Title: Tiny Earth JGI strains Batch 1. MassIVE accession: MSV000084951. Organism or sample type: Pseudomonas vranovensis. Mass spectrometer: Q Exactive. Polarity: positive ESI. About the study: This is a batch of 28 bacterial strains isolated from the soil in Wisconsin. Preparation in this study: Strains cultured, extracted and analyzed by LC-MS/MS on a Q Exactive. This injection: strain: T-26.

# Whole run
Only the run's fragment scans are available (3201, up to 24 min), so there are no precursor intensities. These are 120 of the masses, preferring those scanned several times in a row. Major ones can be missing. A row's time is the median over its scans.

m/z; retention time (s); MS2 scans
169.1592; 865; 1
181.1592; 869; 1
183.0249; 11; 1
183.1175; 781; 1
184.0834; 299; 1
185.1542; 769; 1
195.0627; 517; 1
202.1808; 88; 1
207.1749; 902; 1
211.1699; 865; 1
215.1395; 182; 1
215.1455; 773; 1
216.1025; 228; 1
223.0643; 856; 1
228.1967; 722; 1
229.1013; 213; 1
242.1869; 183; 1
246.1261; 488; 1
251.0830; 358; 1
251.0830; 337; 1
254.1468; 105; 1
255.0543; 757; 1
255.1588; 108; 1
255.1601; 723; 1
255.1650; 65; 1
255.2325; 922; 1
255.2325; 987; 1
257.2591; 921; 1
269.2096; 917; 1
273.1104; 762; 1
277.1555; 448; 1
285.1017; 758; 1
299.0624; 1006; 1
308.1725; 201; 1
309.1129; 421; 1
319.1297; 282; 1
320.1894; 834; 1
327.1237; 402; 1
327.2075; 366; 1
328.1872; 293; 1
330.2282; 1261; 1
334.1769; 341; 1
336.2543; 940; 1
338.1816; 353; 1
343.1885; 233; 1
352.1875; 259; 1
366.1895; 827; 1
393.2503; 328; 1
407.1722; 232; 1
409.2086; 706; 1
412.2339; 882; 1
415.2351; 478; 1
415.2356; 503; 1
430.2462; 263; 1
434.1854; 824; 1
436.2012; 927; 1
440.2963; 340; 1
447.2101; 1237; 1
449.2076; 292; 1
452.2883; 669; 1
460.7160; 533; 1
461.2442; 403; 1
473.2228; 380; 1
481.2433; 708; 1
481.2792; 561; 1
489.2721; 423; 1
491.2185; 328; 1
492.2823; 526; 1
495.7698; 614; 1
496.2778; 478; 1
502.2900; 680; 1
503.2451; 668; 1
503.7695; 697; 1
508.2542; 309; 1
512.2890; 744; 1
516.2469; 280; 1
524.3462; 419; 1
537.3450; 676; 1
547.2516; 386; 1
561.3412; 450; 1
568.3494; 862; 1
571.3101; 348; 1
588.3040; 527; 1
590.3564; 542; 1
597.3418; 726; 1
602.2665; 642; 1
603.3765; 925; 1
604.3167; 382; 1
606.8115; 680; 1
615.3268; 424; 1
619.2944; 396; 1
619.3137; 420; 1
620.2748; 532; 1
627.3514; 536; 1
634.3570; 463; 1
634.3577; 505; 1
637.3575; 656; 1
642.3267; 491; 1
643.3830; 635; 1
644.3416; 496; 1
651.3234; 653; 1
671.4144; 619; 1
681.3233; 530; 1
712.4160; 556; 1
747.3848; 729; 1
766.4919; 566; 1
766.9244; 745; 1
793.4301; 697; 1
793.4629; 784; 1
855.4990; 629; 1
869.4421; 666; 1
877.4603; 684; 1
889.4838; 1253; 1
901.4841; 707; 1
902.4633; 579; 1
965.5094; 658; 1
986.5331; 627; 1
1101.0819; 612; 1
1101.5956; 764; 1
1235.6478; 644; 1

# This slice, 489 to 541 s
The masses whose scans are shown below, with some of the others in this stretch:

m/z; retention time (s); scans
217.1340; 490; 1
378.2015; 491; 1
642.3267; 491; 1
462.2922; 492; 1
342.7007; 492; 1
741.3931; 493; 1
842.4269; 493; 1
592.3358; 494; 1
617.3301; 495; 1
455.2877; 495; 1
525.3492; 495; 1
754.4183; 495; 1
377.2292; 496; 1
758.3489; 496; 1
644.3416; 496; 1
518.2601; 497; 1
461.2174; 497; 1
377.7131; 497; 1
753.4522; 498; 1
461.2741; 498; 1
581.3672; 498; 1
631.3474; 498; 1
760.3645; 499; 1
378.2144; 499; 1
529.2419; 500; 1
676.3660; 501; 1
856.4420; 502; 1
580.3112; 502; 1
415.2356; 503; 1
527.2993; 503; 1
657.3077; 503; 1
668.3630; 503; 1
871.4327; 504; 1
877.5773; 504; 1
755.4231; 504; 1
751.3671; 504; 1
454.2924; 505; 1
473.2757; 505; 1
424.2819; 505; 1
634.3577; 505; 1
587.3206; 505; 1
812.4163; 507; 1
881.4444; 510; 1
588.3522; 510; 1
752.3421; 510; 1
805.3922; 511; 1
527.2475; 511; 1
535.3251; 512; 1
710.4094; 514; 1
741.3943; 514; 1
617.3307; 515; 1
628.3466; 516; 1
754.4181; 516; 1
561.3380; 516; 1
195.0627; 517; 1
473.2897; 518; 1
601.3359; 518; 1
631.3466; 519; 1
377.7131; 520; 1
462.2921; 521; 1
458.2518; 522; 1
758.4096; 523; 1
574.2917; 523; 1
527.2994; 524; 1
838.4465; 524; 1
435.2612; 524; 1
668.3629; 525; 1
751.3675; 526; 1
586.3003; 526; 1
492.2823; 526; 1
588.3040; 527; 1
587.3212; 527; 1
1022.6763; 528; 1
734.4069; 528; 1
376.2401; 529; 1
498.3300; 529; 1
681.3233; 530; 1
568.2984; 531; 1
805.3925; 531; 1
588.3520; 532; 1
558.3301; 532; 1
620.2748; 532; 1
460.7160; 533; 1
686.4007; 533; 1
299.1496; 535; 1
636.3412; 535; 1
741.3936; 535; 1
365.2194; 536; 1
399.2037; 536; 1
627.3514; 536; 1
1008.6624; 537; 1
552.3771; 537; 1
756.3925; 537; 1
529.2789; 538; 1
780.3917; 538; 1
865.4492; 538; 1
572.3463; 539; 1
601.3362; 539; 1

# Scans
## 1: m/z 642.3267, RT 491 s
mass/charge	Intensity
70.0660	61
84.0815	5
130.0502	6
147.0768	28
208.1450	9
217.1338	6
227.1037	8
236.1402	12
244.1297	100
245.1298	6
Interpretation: Fragments with one fitting formula: 147.0768 C5H11N2O3+, 130.0502 C5H8NO3+.

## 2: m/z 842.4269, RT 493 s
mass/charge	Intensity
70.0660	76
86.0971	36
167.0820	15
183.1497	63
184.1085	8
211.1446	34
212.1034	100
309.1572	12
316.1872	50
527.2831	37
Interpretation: C36H60N9O14+; most likely C36H59N9O14 as [M+H]+. No structure assigned. Confidence 0.80.
Peaks: 70.0660 = C4H8N+ | 86.0971 = C5H12N+ | 167.0820 = C8H11N2O2+ | 183.1497 = C10H19N2O+ | 184.1085 = C8H14N3O2+ | 211.1446 = C11H19N2O2+ | 212.1034 = C9H14N3O3+ | 309.1572 = C14H21N4O4+ | 316.1872 = C14H26N3O5+

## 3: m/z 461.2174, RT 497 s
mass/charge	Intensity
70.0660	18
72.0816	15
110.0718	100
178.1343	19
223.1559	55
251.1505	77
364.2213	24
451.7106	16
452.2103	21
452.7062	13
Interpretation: Fragments with one fitting formula: 110.0718 C5H8N3+.

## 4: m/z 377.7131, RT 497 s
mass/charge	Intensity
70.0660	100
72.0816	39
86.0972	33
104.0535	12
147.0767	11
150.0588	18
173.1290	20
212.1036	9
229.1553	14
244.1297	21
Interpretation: Fragments with one fitting formula: 173.1290 C8H17N2O2+, 147.0767 C5H11N2O3+, 86.0972 C5H12N+.

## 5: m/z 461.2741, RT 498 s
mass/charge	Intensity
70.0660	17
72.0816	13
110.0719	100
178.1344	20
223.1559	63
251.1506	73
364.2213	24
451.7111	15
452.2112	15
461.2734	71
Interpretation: C22H38N4NaO5+; most likely C22H38N4O5 as [M+Na]+. No structure assigned. This scan alone may not settle the call. Confidence 0.77.
Peaks: 70.0660 = C4H8N+ | 72.0816 = C4H10N+ | 110.0719 = C5H8N3+ | 178.1344 = C10H16N3+ | 223.1559 = C11H19N4O+ | 251.1506 = C12H19N4O2+ | 364.2213 = C17H31N3NaO4+ (loss of C5H7NO) | 461.2734 = C22H38N4NaO5+ (precursor)

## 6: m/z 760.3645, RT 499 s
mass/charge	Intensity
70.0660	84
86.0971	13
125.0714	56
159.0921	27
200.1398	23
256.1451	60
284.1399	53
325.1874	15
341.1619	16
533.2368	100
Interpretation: Fragments with one fitting formula: 159.0921 C10H11N2+, 125.0714 C6H9N2O+, 86.0971 C5H12N+.

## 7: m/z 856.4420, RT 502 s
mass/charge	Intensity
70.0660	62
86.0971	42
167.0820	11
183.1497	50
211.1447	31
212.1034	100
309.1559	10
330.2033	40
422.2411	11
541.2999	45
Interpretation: Tentative composition C37H62N9O14+. Confidence 0.89.
Peaks: 70.0660 = C4H8N+ | 86.0971 = C5H12N+ | 167.0820 = C8H11N2O2+ | 183.1497 = C10H19N2O+ | 211.1447 = C11H19N2O2+ | 212.1034 = C9H14N3O3+ | 330.2033 = C15H28N3O5+

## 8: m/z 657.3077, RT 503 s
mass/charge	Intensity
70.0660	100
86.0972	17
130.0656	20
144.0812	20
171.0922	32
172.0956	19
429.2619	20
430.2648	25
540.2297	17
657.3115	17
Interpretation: Fragments with one fitting formula: 171.0922 C11H11N2+, 144.0812 C10H10N+, 130.0656 C9H8N+, 86.0972 C5H12N+.

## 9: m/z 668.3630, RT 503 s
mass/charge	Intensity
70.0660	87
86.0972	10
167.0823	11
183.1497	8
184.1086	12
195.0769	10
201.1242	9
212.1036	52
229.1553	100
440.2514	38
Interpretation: C30H50N7O10+; most likely C30H49N7O10 as [M+H]+. No structure assigned. Confidence 1.00.
Peaks: 70.0660 = C4H8N+ | 86.0972 = C5H12N+ | 167.0823 = C8H11N2O2+ | 183.1497 = C10H19N2O+ | 184.1086 = C8H14N3O2+ | 195.0769 = C9H11N2O3+ | 201.1242 = C9H17N2O3+ | 212.1036 = C9H14N3O3+ | 229.1553 = C11H21N2O3+

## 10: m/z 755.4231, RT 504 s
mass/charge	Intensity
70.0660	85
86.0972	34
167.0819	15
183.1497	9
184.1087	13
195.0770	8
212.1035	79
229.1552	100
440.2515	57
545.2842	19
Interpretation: Fragments with one fitting formula: 167.0819 C8H11N2O2+, 86.0972 C5H12N+.

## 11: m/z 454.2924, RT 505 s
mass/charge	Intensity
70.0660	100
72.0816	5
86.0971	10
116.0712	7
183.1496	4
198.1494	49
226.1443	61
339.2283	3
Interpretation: C23H40N3O6+; most likely C23H39N3O6 as [M+H]+. No structure assigned. Confidence 0.96.
Peaks: 70.0660 = C4H8N+ | 72.0816 = C4H10N+ | 86.0971 = C5H12N+ | 116.0712 = C5H10NO2+ | 198.1494 = C11H20NO2+ | 226.1443 = C12H20NO3+

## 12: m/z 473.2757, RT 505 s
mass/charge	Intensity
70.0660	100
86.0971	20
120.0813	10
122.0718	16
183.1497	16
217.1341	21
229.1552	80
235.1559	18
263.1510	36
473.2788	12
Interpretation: C25H37N4O5+; most likely C25H36N4O5 as [M+H]+. No structure assigned. Confidence 0.91. Class: Polypeptides.
Candidates for C25H36N4O5 [M+H]+, with the chance of each: CCC(C)C(NC(=O)C1CCCN1C(=O)C(Cc1ccccc1)NC(=O)C1CCCN1)C(=O)O (in silico) 10% | CC(C)CC(NC(=O)C1CCCN1C(=O)C(Cc1ccccc1)NC(=O)C1CCCN1)C(=O)O (in silico) 3% | other 87%
Peaks: 70.0660 = C4H8N+ | 86.0971 = C5H12N+ | 120.0813 = C8H10N+ | 122.0718 = C6H8N3+ | 183.1497 = C10H19N2O+ | 217.1341 = C13H17N2O+ | 229.1552 = C11H21N2O3+ | 235.1559 = C12H19N4O+ | 263.1510 = C13H19N4O2+ | 473.2788 = C25H37N4O5+ (precursor)

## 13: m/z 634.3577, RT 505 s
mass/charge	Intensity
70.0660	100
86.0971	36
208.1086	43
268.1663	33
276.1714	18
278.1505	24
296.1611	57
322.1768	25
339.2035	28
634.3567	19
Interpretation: C30H48N7O8+; most likely C30H47N7O8 as [M+H]+. No structure assigned. Confidence 0.99. Class: Carboxylic acids and derivatives.
Peaks: 70.0660 = C4H8N+ | 86.0971 = C5H12N+ | 208.1086 = C10H14N3O2+ | 268.1663 = C13H22N3O3+ | 276.1714 = C15H22N3O2+ | 278.1505 = C14H20N3O3+ | 296.1611 = C14H22N3O4+ | 322.1768 = C16H24N3O4+ | 634.3567 = C30H48N7O8+ (precursor)

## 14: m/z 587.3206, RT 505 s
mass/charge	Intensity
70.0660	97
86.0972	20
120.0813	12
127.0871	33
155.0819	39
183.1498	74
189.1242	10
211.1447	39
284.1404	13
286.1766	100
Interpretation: C29H43N6O7+; most likely C29H42N6O7 as [M+H]+. No structure assigned. Confidence 0.98. Class: Polypeptides.
Candidates for C29H42N6O7 [M+H]+, with the chance of each: CC(C)CC(NC(=O)C1CCCN1C(=O)C(Cc1ccccc1)NC(=O)C1CCCN1C(=O)CN)C(=O)NCC(=O)O (in silico) 18% | other 82%
Peaks: 70.0660 = C4H8N+ | 86.0972 = C5H12N+ | 120.0813 = C8H10N+ | 127.0871 = C6H11N2O+ | 155.0819 = C7H11N2O2+ | 183.1498 = C10H19N2O+ | 189.1242 = C8H17N2O3+ | 211.1447 = C11H19N2O2+ | 284.1404 = C16H18N3O2+ | 286.1766 = C13H24N3O4+

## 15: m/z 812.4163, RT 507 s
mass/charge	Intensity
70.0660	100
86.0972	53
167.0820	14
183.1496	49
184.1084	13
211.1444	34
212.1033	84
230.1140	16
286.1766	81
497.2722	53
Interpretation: Composition C35H58N9O13+; not identified further. Confidence 0.94.
Peaks: 70.0660 = C4H8N+ | 86.0972 = C5H12N+ | 167.0820 = C8H11N2O2+ | 183.1496 = C10H19N2O+ | 184.1084 = C8H14N3O2+ | 211.1444 = C11H19N2O2+ | 212.1033 = C9H14N3O3+ | 230.1140 = C9H16N3O4+ | 286.1766 = C13H24N3O4+

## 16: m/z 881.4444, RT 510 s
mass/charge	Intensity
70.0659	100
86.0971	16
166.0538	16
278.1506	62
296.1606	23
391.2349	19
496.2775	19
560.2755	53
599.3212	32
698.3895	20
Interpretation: Fragments with one fitting formula: 86.0971 C5H12N+.

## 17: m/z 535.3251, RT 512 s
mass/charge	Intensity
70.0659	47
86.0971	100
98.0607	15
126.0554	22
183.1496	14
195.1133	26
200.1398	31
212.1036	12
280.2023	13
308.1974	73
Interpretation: C26H43N6O6+; most likely C26H42N6O6 as [M+H]+. No structure assigned. Confidence 1.00. Class: Carboxylic acids and derivatives.
Peaks: 70.0659 = C4H8N+ | 86.0971 = C5H12N+ | 98.0607 = C5H8NO+ | 126.0554 = C6H8NO2+ | 183.1496 = C10H19N2O+ | 195.1133 = C10H15N2O2+ | 200.1398 = C9H18N3O2+ | 212.1036 = C9H14N3O3+ | 280.2023 = C15H26N3O2+ | 308.1974 = C16H26N3O3+

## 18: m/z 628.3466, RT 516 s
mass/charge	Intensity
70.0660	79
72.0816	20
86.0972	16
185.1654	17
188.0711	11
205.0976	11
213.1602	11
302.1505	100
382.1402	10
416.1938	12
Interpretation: C31H46N7O7+; most likely C31H45N7O7 as [M+H]+. No structure assigned. Confidence 0.93. Class: Polypeptides.
Peaks: 70.0660 = C4H8N+ | 72.0816 = C4H10N+ | 86.0972 = C5H12N+ | 185.1654 = C10H21N2O+ | 188.0711 = C11H10NO2+ | 205.0976 = C11H13N2O2+ | 213.1602 = C11H21N2O2+ | 302.1505 = C16H20N3O3+ | 416.1938 = C20H26N5O5+

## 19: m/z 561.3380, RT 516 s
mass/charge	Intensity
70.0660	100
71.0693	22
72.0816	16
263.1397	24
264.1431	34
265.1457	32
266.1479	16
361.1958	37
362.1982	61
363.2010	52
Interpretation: No annotation.

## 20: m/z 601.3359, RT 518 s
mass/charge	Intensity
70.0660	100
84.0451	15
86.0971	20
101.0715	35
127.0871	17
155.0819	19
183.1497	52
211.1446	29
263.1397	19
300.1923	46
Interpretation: C30H45N6O7+; most likely C30H44N6O7 as [M+H]+. No structure assigned. Confidence 0.98. Class: Polypeptides.
Peaks: 70.0660 = C4H8N+ | 84.0451 = C4H6NO+ | 86.0971 = C5H12N+ | 101.0715 = C4H9N2O+ | 127.0871 = C6H11N2O+ | 155.0819 = C7H11N2O2+ | 183.1497 = C10H19N2O+ | 211.1446 = C11H19N2O2+ | 263.1397 = C14H19N2O3+ | 300.1923 = C14H26N3O4+

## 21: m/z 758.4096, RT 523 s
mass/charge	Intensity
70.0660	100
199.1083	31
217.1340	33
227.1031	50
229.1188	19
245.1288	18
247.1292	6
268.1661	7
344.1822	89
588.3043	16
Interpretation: C37H56N7O10+; most likely C37H55N7O10 as [M+H]+. No structure assigned. Confidence 0.99. Class: Carboxylic acids and derivatives.
Candidates for C37H55N7O10 [M+H]+, with the chance of each: CC(NC(=O)C(N)C(C)C)C(=O)N1CCCC1C(=O)NC(Cc1ccccc1)C(=O)N1CCCC1C(=O)NC(CCC(=O)O)C(=O)NC(C(=O)O)C(C)C (in silico) 19% | other 81%
Peaks: 70.0660 = C4H8N+ | 199.1083 = C9H15N2O3+ | 217.1340 = C13H17N2O+ | 227.1031 = C10H15N2O4+ | 229.1188 = C10H17N2O4+ | 245.1288 = C14H17N2O2+ | 247.1292 = C10H19N2O5+ | 268.1661 = C13H22N3O3+ | 344.1822 = C15H26N3O6+ | 588.3043 = C29H42N5O8+

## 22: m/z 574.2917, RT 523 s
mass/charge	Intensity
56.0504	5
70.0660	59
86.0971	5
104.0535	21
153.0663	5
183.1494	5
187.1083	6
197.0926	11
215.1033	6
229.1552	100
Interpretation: C25H44N5O8S+; most likely C25H43N5O8S as [M+H]+. No structure assigned. Confidence 0.98. Class: Carboxylic acids and derivatives.
Peaks: 56.0504 = C3H6N+ | 70.0660 = C4H8N+ | 86.0971 = C5H12N+ | 104.0535 = C4H10NS+ | 153.0663 = C7H9N2O2+ | 183.1494 = C10H19N2O+ | 187.1083 = C8H15N2O3+ | 197.0926 = C9H13N2O3+ | 215.1033 = C9H15N2O4+ | 229.1552 = C11H21N2O3+

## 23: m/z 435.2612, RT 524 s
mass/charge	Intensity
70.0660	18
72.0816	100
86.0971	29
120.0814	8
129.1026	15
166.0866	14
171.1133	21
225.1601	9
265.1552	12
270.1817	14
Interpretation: C22H35N4O5+; most likely C22H34N4O5 as [M+H]+. No structure assigned. Confidence 0.97. Class: Polypeptides.
Peaks: 70.0660 = C4H8N+ | 72.0816 = C4H10N+ | 86.0971 = C5H12N+ | 120.0814 = C8H10N+ | 129.1026 = C6H13N2O+ | 166.0866 = C9H12NO2+ | 171.1133 = C8H15N2O2+ | 225.1601 = C12H21N2O2+ | 265.1552 = C14H21N2O3+ | 270.1817 = C13H24N3O3+

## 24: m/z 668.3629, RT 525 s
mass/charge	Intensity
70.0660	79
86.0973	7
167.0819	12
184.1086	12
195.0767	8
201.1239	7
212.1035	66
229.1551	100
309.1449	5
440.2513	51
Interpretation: C30H50N7O10+; most likely C30H49N7O10 as [M+H]+. No structure assigned. Confidence 1.00.
Peaks: 70.0660 = C4H8N+ | 86.0973 = C5H12N+ | 167.0819 = C8H11N2O2+ | 184.1086 = C8H14N3O2+ | 195.0767 = C9H11N2O3+ | 201.1239 = C9H17N2O3+ | 212.1035 = C9H14N3O3+ | 229.1551 = C11H21N2O3+ | 309.1449 = C15H21N2O5+

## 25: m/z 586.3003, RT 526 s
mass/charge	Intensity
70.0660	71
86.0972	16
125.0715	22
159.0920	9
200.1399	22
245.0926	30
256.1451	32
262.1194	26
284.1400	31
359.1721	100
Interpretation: C28H40N7O7+; most likely C28H39N7O7 as [M+H]+. No structure assigned. Confidence 0.90. Class: Polypeptides.
Candidates for C28H39N7O7 [M+H]+, with the chance of each: CCC(C)C(NC(=O)C(N)CC(N)=O)C(=O)N1CCCC1C(=O)NC(Cc1c[nH]c2ccccc12)C(=O)NCC(=O)O (in silico) 9% | CC(C)CC(NC(=O)C(N)CC(N)=O)C(=O)N1CCCC1C(=O)NC(Cc1c[nH]c2ccccc12)C(=O)NCC(=O)O (in silico) 4% | other 87%
Peaks: 70.0660 = C4H8N+ | 86.0972 = C5H12N+ | 125.0715 = C6H9N2O+ | 159.0920 = C10H11N2+ | 200.1399 = C9H18N3O2+ | 245.0926 = C13H13N2O3+ | 256.1451 = C15H18N3O+ | 262.1194 = C13H16N3O3+ | 284.1400 = C16H18N3O2+ | 359.1721 = C18H23N4O4+

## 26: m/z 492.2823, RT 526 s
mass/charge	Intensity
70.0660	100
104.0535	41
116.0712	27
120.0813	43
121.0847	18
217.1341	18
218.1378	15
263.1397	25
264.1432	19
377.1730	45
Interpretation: Fragments with one fitting formula: 120.0813 C8H10N+, 116.0712 C5H10NO2+.

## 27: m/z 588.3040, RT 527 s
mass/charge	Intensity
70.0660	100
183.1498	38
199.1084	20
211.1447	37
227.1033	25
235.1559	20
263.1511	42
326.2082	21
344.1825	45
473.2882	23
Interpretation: C29H42N5O8+; most likely C29H41N5O8 as [M+H]+. No structure assigned. Confidence 0.98.
Candidates for C29H41N5O8 [M+H]+, with the chance of each: CC(C)C(NC(=O)C(CCC(=O)O)NC(=O)C1CCCN1C(=O)C(Cc1ccccc1)NC(=O)C1CCCN1)C(=O)O (in silico) 11% | other 89%
Peaks: 70.0660 = C4H8N+ | 183.1498 = C10H19N2O+ | 199.1084 = C9H15N2O3+ | 211.1447 = C11H19N2O2+ | 227.1033 = C10H15N2O4+ | 235.1559 = C12H19N4O+ | 263.1511 = C13H19N4O2+ | 326.2082 = C16H28N3O4+ | 344.1825 = C15H26N3O6+

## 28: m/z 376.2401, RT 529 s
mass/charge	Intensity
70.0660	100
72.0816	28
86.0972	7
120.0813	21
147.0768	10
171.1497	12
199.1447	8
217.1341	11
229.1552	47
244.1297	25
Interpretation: Fragments with one fitting formula: 171.1497 C9H19N2O+, 147.0768 C5H11N2O3+, 120.0813 C8H10N+, 86.0972 C5H12N+.

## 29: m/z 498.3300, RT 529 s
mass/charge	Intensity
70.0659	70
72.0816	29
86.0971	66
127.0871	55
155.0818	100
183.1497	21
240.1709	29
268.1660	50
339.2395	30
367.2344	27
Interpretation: C24H44N5O6+; most likely C24H43N5O6 as [M+H]+. No structure assigned. Confidence 0.99. Class: Polypeptides.
Peaks: 70.0659 = C4H8N+ | 72.0816 = C4H10N+ | 86.0971 = C5H12N+ | 127.0871 = C6H11N2O+ | 155.0818 = C7H11N2O2+ | 183.1497 = C10H19N2O+ | 240.1709 = C12H22N3O2+ | 268.1660 = C13H22N3O3+ | 339.2395 = C17H31N4O3+ | 367.2344 = C18H31N4O4+

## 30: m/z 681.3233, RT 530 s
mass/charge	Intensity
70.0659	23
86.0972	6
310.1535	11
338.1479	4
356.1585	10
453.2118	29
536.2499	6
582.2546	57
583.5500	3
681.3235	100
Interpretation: C32H46N6NaO9+; most likely C32H46N6O9 as [M+Na]+. No structure assigned. Confidence 0.97.
Peaks: 70.0659 = C4H8N+ | 86.0972 = C5H12N+ | 310.1535 = C16H21N3NaO2+ | 536.2499 = C26H35N5NaO6+ | 582.2546 = C27H37N5NaO8+ (loss of C5H9NO) | 681.3235 = C32H46N6NaO9+ (precursor)

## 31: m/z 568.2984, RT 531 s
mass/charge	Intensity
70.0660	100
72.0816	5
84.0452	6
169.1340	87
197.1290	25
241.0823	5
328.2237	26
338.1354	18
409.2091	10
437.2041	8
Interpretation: C26H42N5O9+; most likely C26H41N5O9 as [M+H]+. No structure assigned. Confidence 0.99. Class: Polypeptides.
Candidates for C26H41N5O9 [M+H]+, with the chance of each: CC(C)CC(NC(=O)C(NC(=O)C1CCCN1C(=O)C(CCC(=O)O)NC(=O)C1CCC(=O)N1)C(C)C)C(=O)O (in silico) 12% | other 88%
Peaks: 70.0660 = C4H8N+ | 72.0816 = C4H10N+ | 84.0452 = C4H6NO+ | 169.1340 = C9H17N2O+ | 197.1290 = C10H17N2O2+ | 241.0823 = C10H13N2O5+ | 328.2237 = C16H30N3O4+ | 338.1354 = C15H20N3O6+ | 409.2091 = C19H29N4O6+ | 437.2041 = C20H29N4O7+

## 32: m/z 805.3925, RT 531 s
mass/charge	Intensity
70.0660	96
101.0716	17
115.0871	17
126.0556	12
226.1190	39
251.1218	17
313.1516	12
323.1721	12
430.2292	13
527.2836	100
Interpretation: C37H57N8O10S+; most likely C37H56N8O10S as [M+H]+. No structure assigned. Confidence 0.93. Class: Polypeptides.
Candidates for C37H56N8O10S [M+H]+, with the chance of each: CSCCC(N)C(=O)NC(Cc1ccccc1)C(=O)N1CCCC1C(=O)N1CCCC1C(=O)NC(CCC(N)=O)C(=O)NC(CO)C(=O)NC(C(=O)O)C(C)C (in silico) 19% | other 81%
Peaks: 70.0660 = C4H8N+ | 101.0716 = C4H9N2O+ | 115.0871 = C5H11N2O+ | 126.0556 = C6H8NO2+ | 226.1190 = C10H16N3O3+ | 313.1516 = C13H21N4O5+

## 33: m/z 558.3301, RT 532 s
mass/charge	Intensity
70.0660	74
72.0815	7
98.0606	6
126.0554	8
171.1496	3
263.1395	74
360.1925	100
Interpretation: C29H44N5O6+; most likely C29H43N5O6 as [M+H]+. No structure assigned. Confidence 0.98. Class: Polypeptides.
Candidates for C29H43N5O6 [M+H]+, with the chance of each: CC(C)C(N)C(=O)NC(C(=O)N1CCCC1C(=O)N1CCCC1C(=O)NC(Cc1ccccc1)C(=O)O)C(C)C 60% | other 40%
Peaks: 70.0660 = C4H8N+ | 72.0815 = C4H10N+ | 98.0606 = C5H8NO+ | 126.0554 = C6H8NO2+ | 263.1395 = C14H19N2O3+ | 360.1925 = C19H26N3O4+

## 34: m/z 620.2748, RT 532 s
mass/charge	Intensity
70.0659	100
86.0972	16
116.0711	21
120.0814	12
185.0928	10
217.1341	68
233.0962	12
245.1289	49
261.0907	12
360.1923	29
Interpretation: C29H42N5O8S+; most likely C29H41N5O8S as [M+H]+. No structure assigned. Confidence 0.97. Class: Polypeptides.
Candidates for C29H41N5O8S [M+H]+, with the chance of each: CSCCC(NC(=O)C(N)CCC(=O)O)C(=O)N1CCCC1C(=O)NC(Cc1ccccc1)C(=O)N1CCCC1C(=O)O (in silico) 23% | other 77%
Peaks: 70.0659 = C4H8N+ | 86.0972 = C5H12N+ | 116.0711 = C5H10NO2+ | 120.0814 = C8H10N+ | 185.0928 = C8H13N2O3+ | 217.1341 = C13H17N2O+ | 245.1289 = C14H17N2O2+

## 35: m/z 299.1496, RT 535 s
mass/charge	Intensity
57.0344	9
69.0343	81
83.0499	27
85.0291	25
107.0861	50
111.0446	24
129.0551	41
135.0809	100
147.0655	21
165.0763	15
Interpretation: C15H23O6+; most likely C15H22O6 as [M+H]+. No structure assigned. Confidence 0.98.
Candidates for C15H22O6 [M+H]+, with the chance of each: Cc1ccc(C2OCC(O)C(C(O)C(O)CO)O2)cc1C 14% | Cc1ccc(C2OC(CO)C(O)C(C(O)CO)O2)cc1C 11% | Cc1ccc(C2OCC(O)C(C(O)C(O)CO)O2)c(C)c1 5% | other 70%
Peaks: 57.0344 = C3H5O+ | 69.0343 = C4H5O+ | 83.0499 = C5H7O+ | 85.0291 = C4H5O2+ | 107.0861 = C8H11+ | 111.0446 = C6H7O2+ | 129.0551 = C6H9O3+ | 135.0809 = C9H11O+ | 147.0655 = C6H11O4+ | 165.0763 = C6H13O5+

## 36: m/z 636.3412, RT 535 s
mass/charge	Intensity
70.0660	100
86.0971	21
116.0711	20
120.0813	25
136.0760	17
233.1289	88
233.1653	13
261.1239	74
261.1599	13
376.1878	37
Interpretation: C34H46N5O7+; most likely C34H45N5O7 as [M+H]+. No structure assigned. Confidence 1.00.
Candidates for C34H45N5O7 [M+H]+, with the chance of each: CCC(C)C(NC(=O)C(N)Cc1ccccc1)C(=O)N1CCCC1C(=O)NC(Cc1ccc(O)cc1)C(=O)N1CCCC1C(=O)O (in silico) 7% | CC(C)CC(NC(=O)C(N)Cc1ccccc1)C(=O)N1CCCC1C(=O)NC(Cc1ccc(O)cc1)C(=O)N1CCCC1C(=O)O (in silico) 3% | other 90%
Peaks: 70.0660 = C4H8N+ | 86.0971 = C5H12N+ | 116.0711 = C5H10NO2+ | 120.0813 = C8H10N+ | 136.0760 = C8H10NO+ | 233.1289 = C13H17N2O2+ | 233.1653 = C14H21N2O+ | 261.1239 = C14H17N2O3+ | 261.1599 = C15H21N2O2+ | 376.1878 = C19H26N3O5+

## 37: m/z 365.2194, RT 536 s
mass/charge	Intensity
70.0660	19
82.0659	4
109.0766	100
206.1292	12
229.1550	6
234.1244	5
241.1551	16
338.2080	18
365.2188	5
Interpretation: C18H29N4O4+; most likely C18H28N4O4 as [M+H]+. No structure assigned. Confidence 0.74.
Peaks: 70.0660 = C4H8N+ | 82.0659 = C5H8N+ | 109.0766 = C6H9N2+ | 206.1292 = C11H16N3O+ | 229.1550 = C11H21N2O3+ | 234.1244 = C12H16N3O2+ | 241.1551 = C12H21N2O3+ | 338.2080 = C17H28N3O4+ (loss of HCN) | 365.2188 = C18H29N4O4+ (precursor)

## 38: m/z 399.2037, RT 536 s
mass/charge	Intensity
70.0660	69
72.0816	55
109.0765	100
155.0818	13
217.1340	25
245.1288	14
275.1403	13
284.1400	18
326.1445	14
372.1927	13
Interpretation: C21H27N4O4+; most likely C21H26N4O4 as [M+H]+. No structure assigned. This scan alone may not settle the call. Confidence 0.72.
Peaks: 70.0660 = C4H8N+ | 72.0816 = C4H10N+ | 109.0765 = C6H9N2+ | 155.0818 = C7H11N2O2+ | 217.1340 = C13H17N2O+ | 245.1288 = C14H17N2O2+ | 275.1403 = C15H19N2O3+ | 284.1400 = C16H18N3O2+ | 372.1927 = C20H26N3O4+ (loss of HCN)

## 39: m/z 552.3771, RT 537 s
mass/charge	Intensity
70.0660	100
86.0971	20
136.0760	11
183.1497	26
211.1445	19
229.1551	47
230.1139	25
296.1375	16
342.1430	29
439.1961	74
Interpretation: C28H50N5O6+; most likely C28H49N5O6 as [M+H]+. No structure assigned. Confidence 0.97. Class: Carboxylic acids and derivatives.
Candidates for C28H49N5O6 [M+H]+, with the chance of each: CCC(C)C(N)C(=O)N1CCCC1C(=O)NC(C(=O)N1CCCC1C(=O)NC(C(=O)O)C(C)CC)C(C)CC (in silico) 16% | CC(C)CC(N)C(=O)N1CCCC1C(=O)NC(CC(C)C)C(=O)N1CCCC1C(=O)NC(CC(C)C)C(=O)O 8% | other 76%
Peaks: 70.0660 = C4H8N+ | 86.0971 = C5H12N+ | 136.0760 = C8H10NO+ | 183.1497 = C10H19N2O+ | 211.1445 = C11H19N2O2+ | 229.1551 = C11H21N2O3+ | 230.1139 = C9H16N3O4+ | 296.1375 = C14H20N2O5+• | 342.1430 = C13H20N5O6+

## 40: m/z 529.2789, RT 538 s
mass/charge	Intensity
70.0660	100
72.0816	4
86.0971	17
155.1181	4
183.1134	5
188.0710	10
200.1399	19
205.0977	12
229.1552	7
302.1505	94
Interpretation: C26H37N6O6+; most likely C26H36N6O6 as [M+H]+. No structure assigned. Confidence 0.99.
Peaks: 70.0660 = C4H8N+ | 72.0816 = C4H10N+ | 86.0971 = C5H12N+ | 155.1181 = C8H15N2O+ | 183.1134 = C9H15N2O2+ | 188.0710 = C11H10NO2+ | 200.1399 = C9H18N3O2+ | 205.0977 = C11H13N2O2+ | 229.1552 = C11H21N2O3+ | 302.1505 = C16H20N3O3+

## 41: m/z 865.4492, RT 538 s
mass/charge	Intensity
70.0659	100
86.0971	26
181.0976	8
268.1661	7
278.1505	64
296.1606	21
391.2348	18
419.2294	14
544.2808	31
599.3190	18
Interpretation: Tentative composition C40H65N8O11S+. Confidence 0.77.
Peaks: 70.0659 = C4H8N+ | 86.0971 = C5H12N+ | 268.1661 = C13H22N3O3+ | 278.1505 = C14H20N3O3+

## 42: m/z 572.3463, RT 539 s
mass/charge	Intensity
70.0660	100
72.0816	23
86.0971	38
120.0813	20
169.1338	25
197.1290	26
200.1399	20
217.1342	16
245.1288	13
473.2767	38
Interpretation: C30H46N5O6+; most likely C30H45N5O6 as [M+H]+. No structure assigned. Confidence 0.94. Class: Polypeptides.
Candidates for C30H45N5O6 [M+H]+, with the chance of each: CC(C)CC(NC(=O)C(Cc1ccccc1)NC(=O)C1CCCN1C(=O)C1CCCN1C(=O)C(N)C(C)C)C(=O)O 60% | other 40%
Peaks: 70.0660 = C4H8N+ | 72.0816 = C4H10N+ | 86.0971 = C5H12N+ | 120.0813 = C8H10N+ | 169.1338 = C9H17N2O+ | 197.1290 = C10H17N2O2+ | 200.1399 = C9H18N3O2+ | 217.1342 = C13H17N2O+ | 245.1288 = C14H17N2O2+ | 473.2767 = C25H37N4O5+ (loss of C5H9NO)

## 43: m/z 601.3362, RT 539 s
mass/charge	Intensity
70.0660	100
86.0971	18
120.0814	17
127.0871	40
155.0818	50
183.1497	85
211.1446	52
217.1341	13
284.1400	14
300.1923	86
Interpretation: C30H45N6O7+; most likely C30H44N6O7 as [M+H]+. No structure assigned. Confidence 0.98. Class: Polypeptides.
Candidates for C30H44N6O7 [M+H]+, with the chance of each: CC(C)CC(NC(=O)C1CCCN1C(=O)C(Cc1ccccc1)NC(=O)C1CCCN1C(=O)CN)C(=O)NC(C)C(=O)O (in silico) 8% | CCC(C)C(NC(=O)C1CCCN1C(=O)C(Cc1ccccc1)NC(=O)C1CCCN1C(=O)CN)C(=O)NC(C)C(=O)O (in silico) 4% | other 88%
Peaks: 70.0660 = C4H8N+ | 86.0971 = C5H12N+ | 120.0814 = C8H10N+ | 127.0871 = C6H11N2O+ | 155.0818 = C7H11N2O2+ | 183.1497 = C10H19N2O+ | 211.1446 = C11H19N2O2+ | 217.1341 = C13H17N2O+ | 284.1400 = C16H18N3O2+ | 300.1923 = C14H26N3O4+

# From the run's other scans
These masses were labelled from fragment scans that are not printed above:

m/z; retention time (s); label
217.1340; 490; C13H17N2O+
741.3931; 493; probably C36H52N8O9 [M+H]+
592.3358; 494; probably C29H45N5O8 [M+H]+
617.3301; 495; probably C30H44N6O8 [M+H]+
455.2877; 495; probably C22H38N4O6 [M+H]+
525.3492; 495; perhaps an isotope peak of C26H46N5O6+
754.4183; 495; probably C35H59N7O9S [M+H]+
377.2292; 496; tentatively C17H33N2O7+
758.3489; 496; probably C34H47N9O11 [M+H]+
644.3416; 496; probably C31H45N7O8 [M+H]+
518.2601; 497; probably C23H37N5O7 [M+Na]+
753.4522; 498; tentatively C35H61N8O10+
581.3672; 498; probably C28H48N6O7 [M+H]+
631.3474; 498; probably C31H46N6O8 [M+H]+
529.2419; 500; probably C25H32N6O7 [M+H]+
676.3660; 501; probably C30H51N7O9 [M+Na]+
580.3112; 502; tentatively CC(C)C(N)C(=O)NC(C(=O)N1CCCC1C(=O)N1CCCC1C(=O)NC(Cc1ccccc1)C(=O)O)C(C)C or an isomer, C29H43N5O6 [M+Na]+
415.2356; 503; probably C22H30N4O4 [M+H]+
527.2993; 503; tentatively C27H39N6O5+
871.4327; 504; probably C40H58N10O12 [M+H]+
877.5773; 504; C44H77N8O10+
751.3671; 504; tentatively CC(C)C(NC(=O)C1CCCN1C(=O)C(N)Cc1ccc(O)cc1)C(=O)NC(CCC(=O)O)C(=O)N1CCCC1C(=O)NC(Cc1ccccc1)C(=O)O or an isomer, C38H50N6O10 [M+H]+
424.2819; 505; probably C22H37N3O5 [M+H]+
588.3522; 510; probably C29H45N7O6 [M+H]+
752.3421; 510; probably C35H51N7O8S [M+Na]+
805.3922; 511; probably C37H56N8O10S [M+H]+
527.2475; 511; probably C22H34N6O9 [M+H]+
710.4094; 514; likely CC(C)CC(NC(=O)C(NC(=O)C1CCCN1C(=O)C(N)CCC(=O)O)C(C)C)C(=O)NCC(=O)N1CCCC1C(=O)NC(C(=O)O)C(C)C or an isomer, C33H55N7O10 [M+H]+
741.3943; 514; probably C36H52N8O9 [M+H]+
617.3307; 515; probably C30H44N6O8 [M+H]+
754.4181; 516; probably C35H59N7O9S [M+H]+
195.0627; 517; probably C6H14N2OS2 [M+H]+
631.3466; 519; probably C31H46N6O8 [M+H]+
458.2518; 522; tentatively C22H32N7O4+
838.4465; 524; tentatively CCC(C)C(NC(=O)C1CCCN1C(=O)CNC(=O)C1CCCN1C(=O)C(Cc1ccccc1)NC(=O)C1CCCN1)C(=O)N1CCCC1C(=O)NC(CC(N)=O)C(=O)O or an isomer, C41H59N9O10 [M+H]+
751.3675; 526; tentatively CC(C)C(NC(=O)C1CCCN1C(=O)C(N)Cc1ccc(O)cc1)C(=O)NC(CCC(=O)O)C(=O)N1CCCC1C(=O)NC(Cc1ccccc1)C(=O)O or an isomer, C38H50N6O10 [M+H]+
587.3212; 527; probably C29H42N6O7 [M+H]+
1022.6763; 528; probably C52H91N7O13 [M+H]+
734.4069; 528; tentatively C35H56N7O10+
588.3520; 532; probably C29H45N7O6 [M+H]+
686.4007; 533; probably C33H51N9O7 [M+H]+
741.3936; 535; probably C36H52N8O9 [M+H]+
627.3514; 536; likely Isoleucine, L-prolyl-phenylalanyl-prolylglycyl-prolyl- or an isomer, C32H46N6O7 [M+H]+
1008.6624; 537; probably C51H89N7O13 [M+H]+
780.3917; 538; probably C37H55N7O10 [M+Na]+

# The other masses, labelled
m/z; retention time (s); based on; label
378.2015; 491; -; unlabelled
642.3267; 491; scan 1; unlabelled
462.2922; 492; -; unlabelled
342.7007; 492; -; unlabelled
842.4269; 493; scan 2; probably C36H59N9O14 [M+H]+
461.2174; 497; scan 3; unlabelled
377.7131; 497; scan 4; unlabelled
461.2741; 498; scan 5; probably C22H38N4O5 [M+Na]+
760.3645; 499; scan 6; unlabelled
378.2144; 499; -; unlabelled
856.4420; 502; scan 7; tentatively C37H62N9O14+
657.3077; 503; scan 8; unlabelled
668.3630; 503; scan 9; probably C30H49N7O10 [M+H]+
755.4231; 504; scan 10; unlabelled
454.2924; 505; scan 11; probably C23H39N3O6 [M+H]+
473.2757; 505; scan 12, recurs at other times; probably C25H36N4O5 [M+H]+ (perhaps background, or a peak's tail)
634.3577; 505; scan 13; probably C30H47N7O8 [M+H]+
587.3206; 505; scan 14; probably C29H42N6O7 [M+H]+
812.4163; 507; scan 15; C35H58N9O13+
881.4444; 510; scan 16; unlabelled
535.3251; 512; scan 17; probably C26H42N6O6 [M+H]+
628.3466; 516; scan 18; probably C31H45N7O7 [M+H]+
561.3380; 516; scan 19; unlabelled
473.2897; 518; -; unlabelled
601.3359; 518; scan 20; probably C30H44N6O7 [M+H]+
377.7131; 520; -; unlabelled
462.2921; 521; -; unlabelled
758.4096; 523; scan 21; probably C37H55N7O10 [M+H]+
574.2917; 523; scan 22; probably C25H43N5O8S [M+H]+
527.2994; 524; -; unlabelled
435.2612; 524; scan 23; probably C22H34N4O5 [M+H]+
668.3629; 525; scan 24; probably C30H49N7O10 [M+H]+
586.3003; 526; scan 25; probably C28H39N7O7 [M+H]+
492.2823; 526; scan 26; unlabelled
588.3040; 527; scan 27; probably C29H41N5O8 [M+H]+
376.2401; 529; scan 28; unlabelled
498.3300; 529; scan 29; probably C24H43N5O6 [M+H]+
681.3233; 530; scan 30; probably C32H46N6O9 [M+Na]+
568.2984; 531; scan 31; probably C26H41N5O9 [M+H]+
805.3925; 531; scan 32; probably C37H56N8O10S [M+H]+
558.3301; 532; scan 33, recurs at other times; probably C29H43N5O6 [M+H]+ (perhaps background, or a peak's tail)
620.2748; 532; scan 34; probably C29H41N5O8S [M+H]+
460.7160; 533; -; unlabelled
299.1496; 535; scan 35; probably C15H22O6 [M+H]+
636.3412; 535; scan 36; probably C34H45N5O7 [M+H]+
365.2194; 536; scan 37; probably C18H28N4O4 [M+H]+
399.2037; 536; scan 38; probably C21H26N4O4 [M+H]+
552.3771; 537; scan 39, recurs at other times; probably C28H49N5O6 [M+H]+ (perhaps background, or a peak's tail)
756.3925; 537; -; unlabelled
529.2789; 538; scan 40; probably C26H36N6O6 [M+H]+
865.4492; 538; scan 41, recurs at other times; tentatively C40H65N8O11S+ (perhaps background, or a peak's tail)
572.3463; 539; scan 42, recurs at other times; probably C30H45N5O6 [M+H]+ (perhaps background, or a peak's tail)
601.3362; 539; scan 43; probably C30H44N6O7 [M+H]+